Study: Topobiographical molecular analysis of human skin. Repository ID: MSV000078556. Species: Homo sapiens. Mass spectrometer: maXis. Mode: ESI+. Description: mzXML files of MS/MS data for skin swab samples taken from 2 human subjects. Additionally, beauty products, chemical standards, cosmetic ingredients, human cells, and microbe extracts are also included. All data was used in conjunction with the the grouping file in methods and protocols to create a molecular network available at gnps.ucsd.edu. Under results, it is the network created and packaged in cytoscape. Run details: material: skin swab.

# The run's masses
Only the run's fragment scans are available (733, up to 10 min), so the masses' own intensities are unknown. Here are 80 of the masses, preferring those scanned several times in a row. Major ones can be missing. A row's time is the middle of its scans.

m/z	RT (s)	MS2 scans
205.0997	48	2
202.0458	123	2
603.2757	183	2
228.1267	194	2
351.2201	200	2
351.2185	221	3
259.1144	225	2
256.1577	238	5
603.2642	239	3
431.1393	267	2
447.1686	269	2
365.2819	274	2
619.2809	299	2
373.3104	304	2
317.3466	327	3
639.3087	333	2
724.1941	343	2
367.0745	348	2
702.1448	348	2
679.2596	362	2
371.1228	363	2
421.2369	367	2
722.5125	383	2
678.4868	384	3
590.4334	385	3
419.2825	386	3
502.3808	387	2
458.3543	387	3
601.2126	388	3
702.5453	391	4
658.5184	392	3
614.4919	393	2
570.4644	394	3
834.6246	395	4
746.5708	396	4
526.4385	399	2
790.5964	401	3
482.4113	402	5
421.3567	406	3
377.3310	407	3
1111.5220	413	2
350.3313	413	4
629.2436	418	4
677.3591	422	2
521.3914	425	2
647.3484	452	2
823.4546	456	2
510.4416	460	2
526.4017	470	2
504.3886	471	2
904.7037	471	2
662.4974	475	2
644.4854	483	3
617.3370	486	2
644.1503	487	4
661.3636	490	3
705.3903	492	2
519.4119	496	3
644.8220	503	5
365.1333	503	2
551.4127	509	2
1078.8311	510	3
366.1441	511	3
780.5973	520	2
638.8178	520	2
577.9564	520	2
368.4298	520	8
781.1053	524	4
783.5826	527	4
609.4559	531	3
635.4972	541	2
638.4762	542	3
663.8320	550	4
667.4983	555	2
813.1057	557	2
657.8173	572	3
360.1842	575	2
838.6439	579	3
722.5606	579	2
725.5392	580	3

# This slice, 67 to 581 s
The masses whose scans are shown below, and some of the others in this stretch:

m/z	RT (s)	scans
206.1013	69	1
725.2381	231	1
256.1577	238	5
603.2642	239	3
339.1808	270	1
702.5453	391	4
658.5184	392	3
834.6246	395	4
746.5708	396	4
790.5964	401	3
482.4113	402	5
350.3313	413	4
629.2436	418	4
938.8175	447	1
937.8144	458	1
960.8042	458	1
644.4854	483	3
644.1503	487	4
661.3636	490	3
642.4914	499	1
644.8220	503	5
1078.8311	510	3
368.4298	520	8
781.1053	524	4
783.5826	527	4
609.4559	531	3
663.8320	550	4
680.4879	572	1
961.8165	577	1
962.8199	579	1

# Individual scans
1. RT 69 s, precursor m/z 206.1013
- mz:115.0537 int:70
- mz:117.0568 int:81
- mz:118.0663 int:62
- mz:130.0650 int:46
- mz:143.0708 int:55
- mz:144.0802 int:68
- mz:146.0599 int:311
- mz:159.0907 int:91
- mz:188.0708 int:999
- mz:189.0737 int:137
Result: Likely Tryptophan, NC(Cc1c[nH]c2ccccc12)C(=O)O (C11H12N2O2, [M+H]+). (p = 0.74) Likely class: Indoles and derivatives. What was isolated is the M+1 isotope of that ion.

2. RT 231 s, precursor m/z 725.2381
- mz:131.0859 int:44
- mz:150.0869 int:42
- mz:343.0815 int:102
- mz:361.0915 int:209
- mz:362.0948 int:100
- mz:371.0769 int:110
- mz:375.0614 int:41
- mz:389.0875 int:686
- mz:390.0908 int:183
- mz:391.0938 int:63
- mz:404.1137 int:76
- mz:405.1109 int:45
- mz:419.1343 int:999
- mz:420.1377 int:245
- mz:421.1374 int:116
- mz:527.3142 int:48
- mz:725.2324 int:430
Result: Fragment formulas: 405.1109 C20H21O9+, 131.0859 C10H11+. [M+H]+ of C33H40O18; a weak lead is Natsudaidain 3-(4-O-3-hydroxy-3-methylglutaroylglucoside), COc1ccc(-c2oc3c(OC)c(OC)c(OC)c(OC)c3c(=O)c2OC2OC(CO)C(OC(=O)CC(C)(O)CC(=O)O)C(O)C2O)cc1OC or something close to it. (p = 0.52). Likely class: Flavonoids.
Structure candidates for C33H40O18 [M+H]+, most likely first: Natsudaidain 3-(4-O-3-hydroxy-3-methylglutaroylglucoside), COc1ccc(-c2oc3c(OC)c(OC)c(OC)c(OC)c3c(=O)c2OC2OC(CO)C(OC(=O)CC(C)(O)CC(=O)O)C(O)C2O)cc1OC (0.43) | COc1ccc(-c2oc3c(OC)c(OC)c(OC)c(OC)c3c(=O)c2OC2OC(COC(=O)CC(C)(O)CC(=O)O)C(O)C(O)C2O)cc1OC (0.36) | something else (0.21)

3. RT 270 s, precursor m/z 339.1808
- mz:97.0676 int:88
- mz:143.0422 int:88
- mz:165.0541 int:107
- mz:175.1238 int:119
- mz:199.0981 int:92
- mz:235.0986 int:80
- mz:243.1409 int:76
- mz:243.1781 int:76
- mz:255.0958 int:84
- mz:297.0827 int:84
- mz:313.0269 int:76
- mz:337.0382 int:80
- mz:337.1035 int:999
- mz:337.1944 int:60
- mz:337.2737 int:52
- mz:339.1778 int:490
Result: Ion formula probably C16H28NaO6+. Another ion of the same compound would help confirm this. Much of the strong signal is not assigned to this ion.

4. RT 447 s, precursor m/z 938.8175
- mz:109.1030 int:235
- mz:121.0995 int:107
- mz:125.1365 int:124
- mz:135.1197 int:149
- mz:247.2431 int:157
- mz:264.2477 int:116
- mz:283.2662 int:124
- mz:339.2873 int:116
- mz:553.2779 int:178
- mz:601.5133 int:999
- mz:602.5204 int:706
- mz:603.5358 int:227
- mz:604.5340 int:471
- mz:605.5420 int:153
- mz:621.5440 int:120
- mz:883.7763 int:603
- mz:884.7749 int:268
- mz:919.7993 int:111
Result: Ion formula probably C60H108NO6+. (p = 0.82)

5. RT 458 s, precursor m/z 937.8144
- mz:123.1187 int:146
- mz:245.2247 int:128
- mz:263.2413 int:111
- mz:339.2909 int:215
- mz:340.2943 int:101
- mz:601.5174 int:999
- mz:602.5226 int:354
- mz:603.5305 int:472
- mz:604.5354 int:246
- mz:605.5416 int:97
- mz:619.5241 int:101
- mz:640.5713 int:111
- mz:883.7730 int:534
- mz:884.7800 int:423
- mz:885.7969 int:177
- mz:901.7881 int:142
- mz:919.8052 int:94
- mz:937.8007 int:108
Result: Assigned ions: 883.7730 C57H103O6+, 603.5305 C39H71O4+, 601.5174 C39H69O4+. C61H109O6+; most likely C61H108O6 as [M+H]+. No structure assigned. (p = 0.75) Likely class: Glycerolipids.

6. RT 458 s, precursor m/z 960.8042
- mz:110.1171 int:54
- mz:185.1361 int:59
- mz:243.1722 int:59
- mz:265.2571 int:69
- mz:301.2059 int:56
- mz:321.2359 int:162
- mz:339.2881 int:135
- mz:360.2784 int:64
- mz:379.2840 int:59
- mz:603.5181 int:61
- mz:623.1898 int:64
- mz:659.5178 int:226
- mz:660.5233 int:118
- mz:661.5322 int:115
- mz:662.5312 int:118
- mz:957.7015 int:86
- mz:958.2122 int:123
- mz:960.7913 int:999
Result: Assigned product ions: 660.5233 C40H70NO6+, 659.5178 C41H71O6+, 339.2881 C21H39O3+. Ion formula probably C62H106NO6+. (p = 0.58)

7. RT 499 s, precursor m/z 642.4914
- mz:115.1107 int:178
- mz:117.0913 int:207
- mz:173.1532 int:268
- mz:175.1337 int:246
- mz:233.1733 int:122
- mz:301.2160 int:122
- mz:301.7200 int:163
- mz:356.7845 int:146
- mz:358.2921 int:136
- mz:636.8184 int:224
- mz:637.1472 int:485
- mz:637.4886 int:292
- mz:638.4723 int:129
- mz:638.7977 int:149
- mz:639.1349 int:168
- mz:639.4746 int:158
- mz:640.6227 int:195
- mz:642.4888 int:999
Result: Ion formula probably C36H68NO8+. Another ion of the same compound would help confirm this.

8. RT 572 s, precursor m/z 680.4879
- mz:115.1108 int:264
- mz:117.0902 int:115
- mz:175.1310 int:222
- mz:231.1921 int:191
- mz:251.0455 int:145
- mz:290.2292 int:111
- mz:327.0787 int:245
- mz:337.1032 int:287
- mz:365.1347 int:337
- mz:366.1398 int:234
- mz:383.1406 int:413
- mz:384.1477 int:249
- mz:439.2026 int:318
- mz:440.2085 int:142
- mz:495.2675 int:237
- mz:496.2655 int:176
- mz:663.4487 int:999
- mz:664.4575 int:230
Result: Peaks explained: 663.4487 C42H64O4P+, 439.2026 C26H32O4P+, 383.1406 C22H24O4P+. Likely Tris(2,4-di-tert-butylphenyl)phosphate, CC(C)(C)c1ccc(OP(=O)(Oc2ccc(C(C)(C)C)cc2C(C)(C)C)Oc2ccc(C(C)(C)C)cc2C(C)(C)C)c(C(C)(C)C)c1 (C42H63O4P, [M+NH4]+). (p = 0.76).
Structure candidates for C42H63O4P [M+NH4]+, most likely first: Tris(2,4-di-tert-butylphenyl)phosphate, CC(C)(C)c1ccc(OP(=O)(Oc2ccc(C(C)(C)C)cc2C(C)(C)C)Oc2ccc(C(C)(C)C)cc2C(C)(C)C)c(C(C)(C)C)c1 (0.76) | something else (0.24)

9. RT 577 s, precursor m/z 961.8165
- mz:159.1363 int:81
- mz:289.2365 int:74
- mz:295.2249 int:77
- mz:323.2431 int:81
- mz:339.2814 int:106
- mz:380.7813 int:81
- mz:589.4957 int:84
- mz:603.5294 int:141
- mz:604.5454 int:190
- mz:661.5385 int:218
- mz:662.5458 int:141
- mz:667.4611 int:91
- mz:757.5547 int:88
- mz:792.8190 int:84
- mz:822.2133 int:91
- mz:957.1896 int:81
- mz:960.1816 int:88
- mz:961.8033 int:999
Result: Ion formula probably C61H110NaO6+.

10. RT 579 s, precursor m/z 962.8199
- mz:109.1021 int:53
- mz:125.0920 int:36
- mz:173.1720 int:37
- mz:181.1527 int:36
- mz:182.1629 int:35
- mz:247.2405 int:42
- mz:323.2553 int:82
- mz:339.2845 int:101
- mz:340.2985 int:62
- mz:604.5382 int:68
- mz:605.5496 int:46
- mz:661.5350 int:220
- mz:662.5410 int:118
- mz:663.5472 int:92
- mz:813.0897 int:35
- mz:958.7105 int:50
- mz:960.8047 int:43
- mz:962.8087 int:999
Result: Fragment formulas: 663.5472 C41H75O6+, 662.5410 C44H72NO3+, 661.5350 C41H73O6+, 604.5382 C42H70NO+, 339.2845 C21H39O3+, 323.2553 C20H35O3+. Ion formula probably C62H108NO6+. (p = 0.58)

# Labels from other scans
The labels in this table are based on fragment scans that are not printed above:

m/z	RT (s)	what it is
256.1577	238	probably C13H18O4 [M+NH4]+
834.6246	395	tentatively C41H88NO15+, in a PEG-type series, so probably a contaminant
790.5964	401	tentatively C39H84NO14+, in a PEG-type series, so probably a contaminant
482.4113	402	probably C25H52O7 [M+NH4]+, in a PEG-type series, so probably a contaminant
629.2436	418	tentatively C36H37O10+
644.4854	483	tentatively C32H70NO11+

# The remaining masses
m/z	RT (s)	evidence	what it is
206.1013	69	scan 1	perhaps an isotope peak of C11H13N2O2+
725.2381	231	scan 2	tentatively Natsudaidain 3-(4-O-3-hydroxy-3-methylglutaroylglucoside) or an isomer, C33H40O18 [M+H]+
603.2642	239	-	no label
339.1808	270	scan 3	tentatively C16H28NaO6+ (the spectrum may be mixed)
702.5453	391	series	probably a PEG-type polymer or detergent, one of a series with steps of C2H4O
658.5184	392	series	probably a PEG-type polymer or detergent, one of a series with steps of C2H4O
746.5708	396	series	probably a PEG-type polymer or detergent, one of a series with steps of C2H4O
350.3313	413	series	probably a PEG-type polymer or detergent, one of a series with steps of C2H4O
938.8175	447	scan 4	tentatively C60H108NO6+
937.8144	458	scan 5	probably C61H108O6 [M+H]+
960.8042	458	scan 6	tentatively C62H106NO6+
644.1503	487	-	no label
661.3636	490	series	probably a PEG-type polymer or detergent, one of a series with steps of C2H4O
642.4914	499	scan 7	tentatively C36H68NO8+
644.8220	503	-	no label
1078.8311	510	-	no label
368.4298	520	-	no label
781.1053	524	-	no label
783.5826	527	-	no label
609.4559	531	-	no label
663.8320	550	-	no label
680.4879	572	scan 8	likely Tris(2,4-di-tert-butylphenyl)phosphate, C42H63O4P [M+NH4]+, usually a lab contaminant
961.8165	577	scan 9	tentatively C61H110NaO6+
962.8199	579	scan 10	tentatively C62H108NO6+